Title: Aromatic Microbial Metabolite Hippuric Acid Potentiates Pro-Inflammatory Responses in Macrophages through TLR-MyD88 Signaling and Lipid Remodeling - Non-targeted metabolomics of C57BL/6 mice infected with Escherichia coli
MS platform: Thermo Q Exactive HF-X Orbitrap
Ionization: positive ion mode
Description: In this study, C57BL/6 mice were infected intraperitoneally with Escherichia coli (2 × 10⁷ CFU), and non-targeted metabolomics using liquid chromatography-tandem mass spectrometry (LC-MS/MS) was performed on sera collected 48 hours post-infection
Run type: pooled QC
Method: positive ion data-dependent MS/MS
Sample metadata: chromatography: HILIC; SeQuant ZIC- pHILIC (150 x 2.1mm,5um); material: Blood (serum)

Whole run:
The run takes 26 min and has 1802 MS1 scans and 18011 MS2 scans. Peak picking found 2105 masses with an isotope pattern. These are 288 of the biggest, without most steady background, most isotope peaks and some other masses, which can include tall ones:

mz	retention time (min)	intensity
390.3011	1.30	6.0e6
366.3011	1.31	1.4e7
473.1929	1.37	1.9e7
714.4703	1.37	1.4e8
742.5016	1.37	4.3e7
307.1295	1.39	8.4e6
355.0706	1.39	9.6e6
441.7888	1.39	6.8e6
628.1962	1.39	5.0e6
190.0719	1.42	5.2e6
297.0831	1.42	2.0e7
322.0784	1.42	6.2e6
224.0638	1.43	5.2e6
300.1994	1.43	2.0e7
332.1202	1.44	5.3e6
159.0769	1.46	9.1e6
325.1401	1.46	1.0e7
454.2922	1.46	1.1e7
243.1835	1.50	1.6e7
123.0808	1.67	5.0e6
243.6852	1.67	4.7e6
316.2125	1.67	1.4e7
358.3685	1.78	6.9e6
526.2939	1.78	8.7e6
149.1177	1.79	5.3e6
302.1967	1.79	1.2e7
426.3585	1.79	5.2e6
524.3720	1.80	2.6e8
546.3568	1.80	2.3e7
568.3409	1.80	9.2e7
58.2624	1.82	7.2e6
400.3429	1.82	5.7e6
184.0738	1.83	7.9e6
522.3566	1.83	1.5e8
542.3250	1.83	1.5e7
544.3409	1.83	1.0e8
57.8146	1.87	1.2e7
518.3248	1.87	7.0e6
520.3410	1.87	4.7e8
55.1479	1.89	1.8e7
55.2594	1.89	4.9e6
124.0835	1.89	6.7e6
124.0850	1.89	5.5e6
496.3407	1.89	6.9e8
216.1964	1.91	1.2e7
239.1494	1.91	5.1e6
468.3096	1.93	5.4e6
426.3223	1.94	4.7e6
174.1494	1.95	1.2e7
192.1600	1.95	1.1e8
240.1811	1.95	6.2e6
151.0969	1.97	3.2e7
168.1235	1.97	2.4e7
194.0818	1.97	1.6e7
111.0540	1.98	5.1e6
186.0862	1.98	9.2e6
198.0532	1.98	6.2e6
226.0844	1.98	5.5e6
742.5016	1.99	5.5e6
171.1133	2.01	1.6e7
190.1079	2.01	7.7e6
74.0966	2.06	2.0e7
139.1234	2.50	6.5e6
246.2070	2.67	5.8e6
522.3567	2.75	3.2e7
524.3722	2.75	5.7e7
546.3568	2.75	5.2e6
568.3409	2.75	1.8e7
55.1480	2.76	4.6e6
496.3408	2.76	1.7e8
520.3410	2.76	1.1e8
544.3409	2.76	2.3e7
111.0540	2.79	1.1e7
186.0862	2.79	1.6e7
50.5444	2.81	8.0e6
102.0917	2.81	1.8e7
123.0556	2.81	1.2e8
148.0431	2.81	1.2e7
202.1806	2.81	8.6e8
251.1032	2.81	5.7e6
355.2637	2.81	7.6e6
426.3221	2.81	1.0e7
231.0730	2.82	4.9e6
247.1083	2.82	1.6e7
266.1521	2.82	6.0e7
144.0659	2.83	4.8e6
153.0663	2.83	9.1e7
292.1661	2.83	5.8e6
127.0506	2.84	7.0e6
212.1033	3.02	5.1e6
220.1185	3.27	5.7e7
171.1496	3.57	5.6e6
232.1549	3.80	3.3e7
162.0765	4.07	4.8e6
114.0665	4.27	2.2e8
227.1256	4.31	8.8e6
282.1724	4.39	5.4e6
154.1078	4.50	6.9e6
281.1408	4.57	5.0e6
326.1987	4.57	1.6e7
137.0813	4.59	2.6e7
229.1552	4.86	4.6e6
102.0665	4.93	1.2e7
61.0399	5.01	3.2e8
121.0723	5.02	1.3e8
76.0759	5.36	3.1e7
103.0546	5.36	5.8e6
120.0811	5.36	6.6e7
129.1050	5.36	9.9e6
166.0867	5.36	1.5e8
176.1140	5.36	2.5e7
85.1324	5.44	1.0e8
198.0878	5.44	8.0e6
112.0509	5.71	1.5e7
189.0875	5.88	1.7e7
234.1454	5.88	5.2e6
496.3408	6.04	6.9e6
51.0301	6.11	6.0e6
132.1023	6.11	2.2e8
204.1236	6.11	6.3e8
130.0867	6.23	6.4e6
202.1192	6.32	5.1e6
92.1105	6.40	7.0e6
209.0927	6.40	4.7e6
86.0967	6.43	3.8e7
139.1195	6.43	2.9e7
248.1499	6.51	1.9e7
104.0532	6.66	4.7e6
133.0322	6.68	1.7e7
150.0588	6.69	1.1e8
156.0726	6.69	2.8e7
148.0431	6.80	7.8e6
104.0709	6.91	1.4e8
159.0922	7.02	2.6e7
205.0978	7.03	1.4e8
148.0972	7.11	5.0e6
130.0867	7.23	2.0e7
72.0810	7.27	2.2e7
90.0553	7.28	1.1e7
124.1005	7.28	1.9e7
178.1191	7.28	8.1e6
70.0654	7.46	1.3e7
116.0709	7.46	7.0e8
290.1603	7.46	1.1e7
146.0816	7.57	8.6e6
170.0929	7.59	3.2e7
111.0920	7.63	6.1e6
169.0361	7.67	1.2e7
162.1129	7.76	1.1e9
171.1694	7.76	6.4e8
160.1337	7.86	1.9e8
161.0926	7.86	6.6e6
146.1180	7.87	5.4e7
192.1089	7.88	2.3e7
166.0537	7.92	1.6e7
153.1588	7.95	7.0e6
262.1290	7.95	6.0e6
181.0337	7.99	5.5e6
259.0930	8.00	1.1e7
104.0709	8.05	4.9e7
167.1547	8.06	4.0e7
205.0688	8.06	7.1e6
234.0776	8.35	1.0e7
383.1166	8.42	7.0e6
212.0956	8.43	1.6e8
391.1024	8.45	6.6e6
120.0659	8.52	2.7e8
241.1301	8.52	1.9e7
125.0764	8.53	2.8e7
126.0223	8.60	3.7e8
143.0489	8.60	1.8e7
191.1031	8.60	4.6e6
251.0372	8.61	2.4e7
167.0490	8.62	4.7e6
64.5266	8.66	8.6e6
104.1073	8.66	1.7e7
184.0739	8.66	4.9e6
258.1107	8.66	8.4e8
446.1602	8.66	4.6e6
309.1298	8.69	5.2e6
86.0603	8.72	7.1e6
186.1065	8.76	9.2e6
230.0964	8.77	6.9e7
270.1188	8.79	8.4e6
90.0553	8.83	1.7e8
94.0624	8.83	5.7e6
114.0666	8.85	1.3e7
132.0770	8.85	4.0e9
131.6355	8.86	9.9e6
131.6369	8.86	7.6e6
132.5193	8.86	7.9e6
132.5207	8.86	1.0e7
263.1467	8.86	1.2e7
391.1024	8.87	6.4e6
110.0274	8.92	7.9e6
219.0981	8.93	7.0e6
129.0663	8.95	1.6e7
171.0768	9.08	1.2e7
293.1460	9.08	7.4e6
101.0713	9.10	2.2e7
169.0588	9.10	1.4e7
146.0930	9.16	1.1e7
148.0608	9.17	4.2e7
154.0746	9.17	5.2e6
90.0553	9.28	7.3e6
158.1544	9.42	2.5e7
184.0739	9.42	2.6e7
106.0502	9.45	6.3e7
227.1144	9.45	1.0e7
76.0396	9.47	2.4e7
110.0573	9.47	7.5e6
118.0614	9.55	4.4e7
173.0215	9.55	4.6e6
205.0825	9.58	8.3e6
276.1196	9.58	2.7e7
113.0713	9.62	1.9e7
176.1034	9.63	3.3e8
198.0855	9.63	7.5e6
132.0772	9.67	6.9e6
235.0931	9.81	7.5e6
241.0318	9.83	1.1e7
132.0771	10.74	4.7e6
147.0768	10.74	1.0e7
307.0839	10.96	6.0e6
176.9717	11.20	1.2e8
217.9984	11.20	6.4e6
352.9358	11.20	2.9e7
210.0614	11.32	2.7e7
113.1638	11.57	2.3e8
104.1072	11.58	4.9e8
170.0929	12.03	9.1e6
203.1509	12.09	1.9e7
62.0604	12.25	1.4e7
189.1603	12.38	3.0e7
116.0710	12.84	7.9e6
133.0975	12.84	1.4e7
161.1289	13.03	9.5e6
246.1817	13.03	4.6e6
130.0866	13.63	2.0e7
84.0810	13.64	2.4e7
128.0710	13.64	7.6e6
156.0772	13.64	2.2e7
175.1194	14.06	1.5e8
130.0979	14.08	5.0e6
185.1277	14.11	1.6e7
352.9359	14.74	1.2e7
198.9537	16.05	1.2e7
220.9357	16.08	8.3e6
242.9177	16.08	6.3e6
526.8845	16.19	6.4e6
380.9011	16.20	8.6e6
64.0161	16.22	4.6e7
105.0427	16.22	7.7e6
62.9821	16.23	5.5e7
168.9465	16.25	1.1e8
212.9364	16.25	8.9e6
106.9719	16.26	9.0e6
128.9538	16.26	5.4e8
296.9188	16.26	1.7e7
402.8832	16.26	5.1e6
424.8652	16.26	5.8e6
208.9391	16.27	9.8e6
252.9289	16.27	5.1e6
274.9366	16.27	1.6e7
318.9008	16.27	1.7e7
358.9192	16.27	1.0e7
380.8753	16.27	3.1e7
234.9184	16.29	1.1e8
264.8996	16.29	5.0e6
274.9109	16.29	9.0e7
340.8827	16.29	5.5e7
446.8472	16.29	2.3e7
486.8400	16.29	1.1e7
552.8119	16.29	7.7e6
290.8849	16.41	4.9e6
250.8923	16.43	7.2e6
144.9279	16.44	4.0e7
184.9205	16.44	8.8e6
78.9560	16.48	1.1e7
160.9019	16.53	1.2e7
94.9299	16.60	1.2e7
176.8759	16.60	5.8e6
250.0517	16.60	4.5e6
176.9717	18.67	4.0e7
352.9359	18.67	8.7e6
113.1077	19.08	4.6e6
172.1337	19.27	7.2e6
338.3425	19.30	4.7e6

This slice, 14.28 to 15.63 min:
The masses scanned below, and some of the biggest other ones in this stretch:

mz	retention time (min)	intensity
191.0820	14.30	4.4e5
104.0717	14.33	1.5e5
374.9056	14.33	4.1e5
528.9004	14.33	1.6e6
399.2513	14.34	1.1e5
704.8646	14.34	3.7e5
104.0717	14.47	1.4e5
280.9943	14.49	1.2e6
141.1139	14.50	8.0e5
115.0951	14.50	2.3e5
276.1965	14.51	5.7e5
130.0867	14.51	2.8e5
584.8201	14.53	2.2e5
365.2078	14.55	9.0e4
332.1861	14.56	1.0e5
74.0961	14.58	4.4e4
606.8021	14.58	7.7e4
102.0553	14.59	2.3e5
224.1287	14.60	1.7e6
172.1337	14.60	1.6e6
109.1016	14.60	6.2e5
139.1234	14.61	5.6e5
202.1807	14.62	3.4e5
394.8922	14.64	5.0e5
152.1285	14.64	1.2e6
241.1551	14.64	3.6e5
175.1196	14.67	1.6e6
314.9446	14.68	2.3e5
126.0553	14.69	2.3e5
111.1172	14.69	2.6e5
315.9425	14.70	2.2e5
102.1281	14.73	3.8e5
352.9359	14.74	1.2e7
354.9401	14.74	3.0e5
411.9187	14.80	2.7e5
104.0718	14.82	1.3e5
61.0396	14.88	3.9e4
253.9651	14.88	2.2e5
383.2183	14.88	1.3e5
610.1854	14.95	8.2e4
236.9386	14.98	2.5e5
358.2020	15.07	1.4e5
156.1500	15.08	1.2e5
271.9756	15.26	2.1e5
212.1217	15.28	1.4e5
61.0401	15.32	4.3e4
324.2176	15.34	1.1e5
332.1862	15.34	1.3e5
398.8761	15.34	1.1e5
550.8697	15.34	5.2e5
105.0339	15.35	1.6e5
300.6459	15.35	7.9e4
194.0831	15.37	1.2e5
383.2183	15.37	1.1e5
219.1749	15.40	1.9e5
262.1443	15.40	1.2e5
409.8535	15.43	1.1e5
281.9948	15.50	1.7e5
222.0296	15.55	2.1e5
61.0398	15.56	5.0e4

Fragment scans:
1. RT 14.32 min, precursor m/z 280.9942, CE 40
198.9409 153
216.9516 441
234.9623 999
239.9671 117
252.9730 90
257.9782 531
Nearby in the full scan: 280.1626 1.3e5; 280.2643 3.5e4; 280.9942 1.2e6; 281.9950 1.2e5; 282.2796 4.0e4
Reads as inorganic or metal-containing ion. Confidence 0.80.

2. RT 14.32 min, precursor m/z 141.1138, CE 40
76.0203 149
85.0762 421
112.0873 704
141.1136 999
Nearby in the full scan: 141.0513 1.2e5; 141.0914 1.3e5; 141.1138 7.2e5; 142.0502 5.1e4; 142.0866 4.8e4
[M+H]+ of C6H12N4, probably Methenamine, C1N2CN3CN1CN(C2)C3. Confidence 0.72.
Possible structures for C6H12N4 [M+H]+ (probability):
  Methenamine, C1N2CN3CN1CN(C2)C3: 0.72
  1,3,5,7-tetrazatricyclo[5.1.1.13,5]decane, C1N2CN1CN1CN(C1)C2: 0.04
  6-N,6-N-dimethyl-2,5-dihydropyrimidine-4,6-diamine, CN(C)C1=NCN=C(N)C1: 0.04
  something else: 0.20
Peaks:
  141.1136 = precursor
  112.0873 = C5H10N3+ loss of CH3N
  85.0762 = C4H9N2+ loss of C2H4N2

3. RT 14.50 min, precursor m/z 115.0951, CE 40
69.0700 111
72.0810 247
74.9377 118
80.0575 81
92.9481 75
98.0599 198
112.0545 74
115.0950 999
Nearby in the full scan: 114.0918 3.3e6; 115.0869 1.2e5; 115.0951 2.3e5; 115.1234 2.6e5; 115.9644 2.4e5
Likely formula C6H11NO ([M+H]+, ion C6H12NO+). The selected precursor is its M+1 isotope peak. Confidence 0.83. The spectrum may be mixed.

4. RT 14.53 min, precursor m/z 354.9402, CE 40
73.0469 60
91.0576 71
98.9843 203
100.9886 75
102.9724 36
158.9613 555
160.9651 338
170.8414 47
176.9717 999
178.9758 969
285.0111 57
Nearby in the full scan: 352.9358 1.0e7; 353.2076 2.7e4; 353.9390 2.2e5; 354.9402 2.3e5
Reads as inorganic or metal-containing ion. Confidence 0.80.

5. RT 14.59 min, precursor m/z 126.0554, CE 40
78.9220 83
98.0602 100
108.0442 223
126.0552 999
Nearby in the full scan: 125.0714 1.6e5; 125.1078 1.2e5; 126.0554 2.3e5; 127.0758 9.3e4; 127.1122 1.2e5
The ion is C6H8NO2+. Confidence 0.98.
Possible structures (probability):
  6-hydroxy-4-methyl-1H-pyridin-2-one, Cc1cc(O)nc(O)c1 as [M+H]+: 0.08
  5,6-dihydroxy-2-azabicyclo[2.2.1]heptan-3-one, O=C1NC2CC1C(O)C2O as [M+H-H2O]+: 0.04
  1H-azepine-2,3-diol, OC1=C(O)NC=CC=C1 as [M+H]+: 0.04
  something else: 0.84
Peaks:
  126.0552 = precursor
  108.0442 = C6H6NO+ loss of H2O
  98.0602 = C5H8NO+ loss of CO

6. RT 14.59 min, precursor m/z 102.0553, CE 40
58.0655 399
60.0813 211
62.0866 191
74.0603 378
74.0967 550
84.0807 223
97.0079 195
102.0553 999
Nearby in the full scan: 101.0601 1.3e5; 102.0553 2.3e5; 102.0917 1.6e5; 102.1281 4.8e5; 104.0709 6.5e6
Likely formula C4H7NO2 ([M+H]+, ion C4H8NO2+). The spectrum may be mixed.

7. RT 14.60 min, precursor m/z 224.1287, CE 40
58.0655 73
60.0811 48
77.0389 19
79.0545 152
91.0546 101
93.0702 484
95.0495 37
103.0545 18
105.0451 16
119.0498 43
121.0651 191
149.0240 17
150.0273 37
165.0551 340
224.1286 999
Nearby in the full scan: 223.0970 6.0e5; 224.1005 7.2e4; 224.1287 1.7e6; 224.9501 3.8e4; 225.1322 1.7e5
The ion is C12H18NO3+. Confidence 1.00.
Possible structures for C12H18NO3 [M]+ (probability):
  tyrosine betaine, C[N+](C)(C)C(Cc1ccc(O)cc1)C(=O)O: 0.10
  C[N+](C)(C)CC(OC(=O)O)c1ccccc1 (in silico): 0.05
  something else: 0.85
Peaks:
  224.1286 = precursor
  165.0551 = C9H9O3+ loss of C3H9N
  121.0651 = C8H9O+
  119.0498 = C8H7O+
  95.0495 = C6H7O+
  93.0702 = C7H9+
  91.0546 = C7H7+
  79.0545 = C6H7+
  60.0811 = C3H10N+
  58.0655 = C3H8N+

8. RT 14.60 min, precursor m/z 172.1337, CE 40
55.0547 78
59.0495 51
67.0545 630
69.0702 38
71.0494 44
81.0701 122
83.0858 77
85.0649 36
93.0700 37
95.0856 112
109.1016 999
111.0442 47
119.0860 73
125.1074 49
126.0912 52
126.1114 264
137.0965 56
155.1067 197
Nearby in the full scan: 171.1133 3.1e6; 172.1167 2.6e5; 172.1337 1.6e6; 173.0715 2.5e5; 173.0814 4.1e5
The ion is C9H18NO2+. Confidence 1.00.
Peaks:
  155.1067 = C9H15O2+ loss of NH3
  137.0965 = C9H13O+ loss of H2O + NH3
  119.0860 = C9H11+ loss of 2 H2O + NH3
  109.1016 = C8H13+ loss of CH5NO2
  95.0856 = C7H11+ loss of C2H7NO2
  83.0858 = C6H11+ loss of C3H7NO2
  81.0701 = C6H9+ loss of C3H9NO2
  71.0494 = C4H7O+
  67.0545 = C5H7+
  59.0495 = C3H7O+
  55.0547 = C4H7+

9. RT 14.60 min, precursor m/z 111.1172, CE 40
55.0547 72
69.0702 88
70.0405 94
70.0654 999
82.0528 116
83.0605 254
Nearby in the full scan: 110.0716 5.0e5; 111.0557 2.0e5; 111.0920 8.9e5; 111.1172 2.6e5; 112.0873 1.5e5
Fragments with one fitting formula: 69.0702 C5H9+, 55.0547 C4H7+. The spectrum may be mixed.

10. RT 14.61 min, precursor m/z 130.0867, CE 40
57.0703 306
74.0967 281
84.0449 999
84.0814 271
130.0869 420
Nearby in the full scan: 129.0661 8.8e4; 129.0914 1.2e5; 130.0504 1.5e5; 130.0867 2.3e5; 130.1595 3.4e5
Likely formula C6H11NO2 ([M+H]+, ion C6H12NO2+). Confidence 0.93.
Possible structures for C6H11NO2 [M+H]+ (probability):
  Pipecolic acid, O=C(O)C1CCCCN1: 0.20
  cycloleucine, NC1(C(=O)O)CCCC1: 0.04
  2-imino-3-methylpentanoic acid, CCC(C)C(=N)C(=O)O: 0.04
  N-(2-methylpropyl)-2-oxoacetamide, CC(C)CNC(=O)C=O: 0.03
  something else: 0.69
Peaks:
  130.0869 = precursor
  84.0814 = C5H10N+ loss of CH2O2
  84.0449 = C4H6NO+ loss of C2H6O
  74.0967 = C4H12N+ loss of C2O2
  57.0703 = C4H9+ loss of C2H3NO2

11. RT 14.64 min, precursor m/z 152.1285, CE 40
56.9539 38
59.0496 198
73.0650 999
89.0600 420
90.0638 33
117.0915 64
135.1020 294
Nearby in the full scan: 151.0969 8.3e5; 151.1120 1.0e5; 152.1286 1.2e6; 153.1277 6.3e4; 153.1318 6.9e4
Likely formula C6H14O3 ([M+NH4]+, ion C6H18NO3+). Confidence 0.97. Likely class: Organooxygen compounds.
Possible structures for C6H14O3 [M+NH4]+ (probability):
  2-(2-Ethoxyethoxy)ethanol, CCOCCOCCO: 0.60
  something else: 0.40
Peaks:
  135.1020 = C6H15O3+ loss of NH3
  117.0915 = C6H13O2+ loss of H2O + NH3
  89.0600 = C4H9O2+
  73.0650 = C4H9O+
  59.0496 = C3H7O+

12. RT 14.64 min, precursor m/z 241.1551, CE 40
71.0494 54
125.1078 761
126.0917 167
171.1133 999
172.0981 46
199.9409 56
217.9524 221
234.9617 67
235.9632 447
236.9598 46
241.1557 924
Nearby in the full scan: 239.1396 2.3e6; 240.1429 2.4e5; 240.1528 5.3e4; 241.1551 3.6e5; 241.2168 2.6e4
Best ion formula, uncertain: C12H21N2O3+. Confidence 0.64.
Peaks:
  241.1557 = precursor
  172.0981 = C8H14NO3+ loss of C4H7N
  171.1133 = C8H15N2O2+ loss of C4H6O
  126.0917 = C7H12NO+
  125.1078 = C7H13N2+
  71.0494 = C4H7O+

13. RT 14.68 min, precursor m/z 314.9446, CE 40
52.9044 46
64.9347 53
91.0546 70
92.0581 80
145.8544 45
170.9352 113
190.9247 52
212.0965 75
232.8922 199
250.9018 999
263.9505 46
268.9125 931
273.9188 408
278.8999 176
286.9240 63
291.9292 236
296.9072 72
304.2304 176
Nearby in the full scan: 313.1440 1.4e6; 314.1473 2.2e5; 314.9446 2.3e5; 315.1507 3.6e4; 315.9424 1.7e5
Reads as inorganic or metal-containing ion. Confidence 0.80.

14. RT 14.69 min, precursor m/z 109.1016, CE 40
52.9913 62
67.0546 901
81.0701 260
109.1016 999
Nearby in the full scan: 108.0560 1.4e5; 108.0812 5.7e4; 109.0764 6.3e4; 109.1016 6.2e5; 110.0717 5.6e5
The ion is C8H13+. Confidence 0.99.
Peaks:
  109.1016 = precursor
  81.0701 = C6H9+ loss of C2H4
  67.0546 = C5H7+ loss of C3H6

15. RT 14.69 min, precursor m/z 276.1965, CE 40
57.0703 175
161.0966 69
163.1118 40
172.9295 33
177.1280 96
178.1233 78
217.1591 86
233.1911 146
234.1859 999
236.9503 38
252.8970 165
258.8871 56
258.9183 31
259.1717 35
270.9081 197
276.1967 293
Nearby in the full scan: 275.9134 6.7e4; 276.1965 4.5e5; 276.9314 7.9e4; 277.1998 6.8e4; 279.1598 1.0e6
The ion is C17H26NO2+. Confidence 0.93.
Possible structures for C17H25NO2 [M+H]+ (probability):
  CC(C)(C)c1cc(C2CC(=O)N2)cc(C(C)(C)C)c1O (in silico): 0.10
  3-(3,5-ditert-butyl-2-hydroxyphenyl)prop-2-enamide, CC(C)(C)c1cc(C=CC(N)=O)c(O)c(C(C)(C)C)c1: 0.03
  something else: 0.87
Peaks:
  276.1967 = precursor
  234.1859 = C15H24NO+ loss of C2H2O
  233.1911 = C16H25O+ loss of HNCO
  217.1591 = C15H21O+ loss of C2H5NO
  178.1233 = C11H16NO+ loss of C6H10O
  177.1280 = C12H17O+ loss of C5H9NO
  161.0966 = C11H13O+
  57.0703 = C4H9+

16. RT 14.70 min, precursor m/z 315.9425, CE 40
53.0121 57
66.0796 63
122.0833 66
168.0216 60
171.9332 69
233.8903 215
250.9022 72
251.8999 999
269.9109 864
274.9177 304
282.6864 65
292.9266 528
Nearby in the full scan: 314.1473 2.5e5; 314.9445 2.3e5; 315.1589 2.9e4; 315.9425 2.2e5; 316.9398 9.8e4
Reads as inorganic or metal-containing ion. Confidence 0.80.

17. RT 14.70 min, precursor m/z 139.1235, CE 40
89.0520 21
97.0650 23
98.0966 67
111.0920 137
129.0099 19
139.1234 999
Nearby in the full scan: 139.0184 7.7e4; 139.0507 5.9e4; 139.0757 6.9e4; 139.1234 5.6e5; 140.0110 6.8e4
The ion is C8H15N2+. Confidence 0.98.
Peaks:
  139.1234 = precursor
  111.0920 = C6H11N2+ loss of C2H4
  98.0966 = C6H12N+ loss of C2H3N

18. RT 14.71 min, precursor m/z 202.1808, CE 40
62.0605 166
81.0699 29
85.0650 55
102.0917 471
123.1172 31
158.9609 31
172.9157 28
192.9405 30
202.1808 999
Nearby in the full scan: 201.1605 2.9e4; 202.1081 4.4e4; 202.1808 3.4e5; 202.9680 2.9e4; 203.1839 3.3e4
[M+H]+ of 4-Hydroxy-1-(2-hydroxyethyl)-2,2,6,6-tetramethylpiperidine (C11H23NO2); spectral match. CC1(C)CC(O)CC(C)(C)N1CCO.
Peaks:
  202.1808 = precursor
  123.1172 = C9H15+
  102.0917 = C5H12NO+
  85.0650 = C5H9O+
  81.0699 = C6H9+
  62.0605 = C2H8NO+

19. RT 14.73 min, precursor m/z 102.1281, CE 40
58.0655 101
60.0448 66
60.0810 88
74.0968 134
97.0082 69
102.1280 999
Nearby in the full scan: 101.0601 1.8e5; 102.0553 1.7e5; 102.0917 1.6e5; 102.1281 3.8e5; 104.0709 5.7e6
The ion is C6H16N+. Confidence 1.00. Likely class: Organonitrogen compounds.
Peaks:
  102.1280 = precursor
  74.0968 = C4H12N+ loss of C2H4
  60.0810 = C3H10N+ loss of C3H6
  58.0655 = C3H8N+ loss of C3H8

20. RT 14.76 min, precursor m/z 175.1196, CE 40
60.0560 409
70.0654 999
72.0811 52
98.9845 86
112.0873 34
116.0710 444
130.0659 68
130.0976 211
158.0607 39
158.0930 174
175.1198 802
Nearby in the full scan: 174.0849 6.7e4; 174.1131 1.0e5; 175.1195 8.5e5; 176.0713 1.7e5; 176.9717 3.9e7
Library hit: Arginine; C6H14N4O2; [M+H]+; O=C(O)C(N)CCCNC(=N)N. (Organic acids and derivatives > Carboxylic acids and derivatives).
Peaks:
  175.1198 = precursor
  158.0930 = C6H12N3O2+ loss of NH3
  130.0976 = C5H12N3O+ loss of CH3NO
  116.0710 = C5H10NO2+ loss of CH5N3
  112.0873 = C5H10N3+ loss of CH5NO2
  72.0811 = C4H10N+
  70.0654 = C4H8N+

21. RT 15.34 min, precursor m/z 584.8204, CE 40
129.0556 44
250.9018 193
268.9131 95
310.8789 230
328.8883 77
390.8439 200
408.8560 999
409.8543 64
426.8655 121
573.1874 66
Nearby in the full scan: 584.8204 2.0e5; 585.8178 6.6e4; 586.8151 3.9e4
Reads as inorganic or metal-containing ion. Confidence 0.80.

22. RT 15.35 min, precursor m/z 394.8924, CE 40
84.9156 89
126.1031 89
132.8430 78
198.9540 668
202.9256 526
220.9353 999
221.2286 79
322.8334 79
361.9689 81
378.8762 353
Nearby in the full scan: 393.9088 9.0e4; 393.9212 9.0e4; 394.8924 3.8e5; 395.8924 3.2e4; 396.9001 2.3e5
Reads as inorganic or metal-containing ion. Confidence 0.80.

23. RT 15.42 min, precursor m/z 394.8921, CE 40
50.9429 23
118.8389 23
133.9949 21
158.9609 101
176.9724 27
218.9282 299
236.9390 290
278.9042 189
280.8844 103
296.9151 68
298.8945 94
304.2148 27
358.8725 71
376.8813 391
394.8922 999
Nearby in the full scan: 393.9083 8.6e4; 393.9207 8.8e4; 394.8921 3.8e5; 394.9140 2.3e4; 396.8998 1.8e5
Reads as inorganic or metal-containing ion. Confidence 0.80.

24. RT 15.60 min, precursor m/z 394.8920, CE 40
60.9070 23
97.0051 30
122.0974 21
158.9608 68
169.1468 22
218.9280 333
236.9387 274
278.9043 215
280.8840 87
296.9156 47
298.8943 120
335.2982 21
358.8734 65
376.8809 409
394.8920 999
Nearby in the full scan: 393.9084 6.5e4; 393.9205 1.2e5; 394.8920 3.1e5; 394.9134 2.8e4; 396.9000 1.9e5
Reads as inorganic or metal-containing ion. Confidence 0.80.

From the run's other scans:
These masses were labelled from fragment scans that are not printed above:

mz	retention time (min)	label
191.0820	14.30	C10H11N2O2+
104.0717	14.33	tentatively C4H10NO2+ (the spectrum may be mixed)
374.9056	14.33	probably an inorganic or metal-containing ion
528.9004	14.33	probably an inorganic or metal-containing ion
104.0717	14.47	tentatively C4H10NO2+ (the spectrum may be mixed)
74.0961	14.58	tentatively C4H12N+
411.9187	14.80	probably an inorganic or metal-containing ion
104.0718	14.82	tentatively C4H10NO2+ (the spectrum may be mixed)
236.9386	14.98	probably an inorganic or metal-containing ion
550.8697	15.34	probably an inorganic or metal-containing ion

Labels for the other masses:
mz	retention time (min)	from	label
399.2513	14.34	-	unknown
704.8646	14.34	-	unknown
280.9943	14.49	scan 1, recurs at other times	probably an inorganic or metal-containing ion (perhaps background, or a peak's tail)
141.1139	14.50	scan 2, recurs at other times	likely Methenamine, C6H12N4 [M+H]+, usually a lab contaminant (perhaps background, or a peak's tail)
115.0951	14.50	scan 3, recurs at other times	perhaps an isotope peak of C6H12NO+ (perhaps background, or a peak's tail)
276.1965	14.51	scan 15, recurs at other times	C17H26NO2+ (perhaps background, or a peak's tail)
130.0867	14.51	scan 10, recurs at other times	probably C6H11NO2 [M+H]+ (perhaps background, or a peak's tail)
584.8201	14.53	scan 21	probably an inorganic or metal-containing ion
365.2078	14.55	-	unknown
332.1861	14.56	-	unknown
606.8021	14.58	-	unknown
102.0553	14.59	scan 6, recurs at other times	probably C4H7NO2 [M+H]+ (the spectrum may be mixed) (perhaps background, or a peak's tail)
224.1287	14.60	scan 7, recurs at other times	C12H18NO3+ (perhaps background, or a peak's tail)
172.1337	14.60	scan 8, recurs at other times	C9H18NO2+ (perhaps background, or a peak's tail)
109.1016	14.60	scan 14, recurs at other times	C8H13+ (perhaps background, or a peak's tail)
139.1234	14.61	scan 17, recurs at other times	C8H15N2+ (perhaps background, or a peak's tail)
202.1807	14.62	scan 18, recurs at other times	putatively 4-Hydroxy-1-(2-hydroxyethyl)-2,2,6,6-tetramethylpiperidine, C11H23NO2 [M+H]+, usually a lab contaminant (perhaps background, or a peak's tail)
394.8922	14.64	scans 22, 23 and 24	probably an inorganic or metal-containing ion
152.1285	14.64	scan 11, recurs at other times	probably C6H14O3 [M+NH4]+ (perhaps background, or a peak's tail)
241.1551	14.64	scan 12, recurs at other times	tentatively C12H21N2O3+ (perhaps background, or a peak's tail)
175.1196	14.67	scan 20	putatively Arginine, C6H14N4O2 [M+H]+
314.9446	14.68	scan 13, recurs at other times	probably an inorganic or metal-containing ion (perhaps background, or a peak's tail)
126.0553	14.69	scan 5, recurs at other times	C6H8NO2+ (perhaps background, or a peak's tail)
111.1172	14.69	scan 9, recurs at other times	unknown (perhaps background, or a peak's tail)
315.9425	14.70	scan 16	probably an inorganic or metal-containing ion
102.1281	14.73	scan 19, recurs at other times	C6H16N+ (perhaps background, or a peak's tail)
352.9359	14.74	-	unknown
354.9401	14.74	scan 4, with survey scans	probably an isotope peak of 352.9359
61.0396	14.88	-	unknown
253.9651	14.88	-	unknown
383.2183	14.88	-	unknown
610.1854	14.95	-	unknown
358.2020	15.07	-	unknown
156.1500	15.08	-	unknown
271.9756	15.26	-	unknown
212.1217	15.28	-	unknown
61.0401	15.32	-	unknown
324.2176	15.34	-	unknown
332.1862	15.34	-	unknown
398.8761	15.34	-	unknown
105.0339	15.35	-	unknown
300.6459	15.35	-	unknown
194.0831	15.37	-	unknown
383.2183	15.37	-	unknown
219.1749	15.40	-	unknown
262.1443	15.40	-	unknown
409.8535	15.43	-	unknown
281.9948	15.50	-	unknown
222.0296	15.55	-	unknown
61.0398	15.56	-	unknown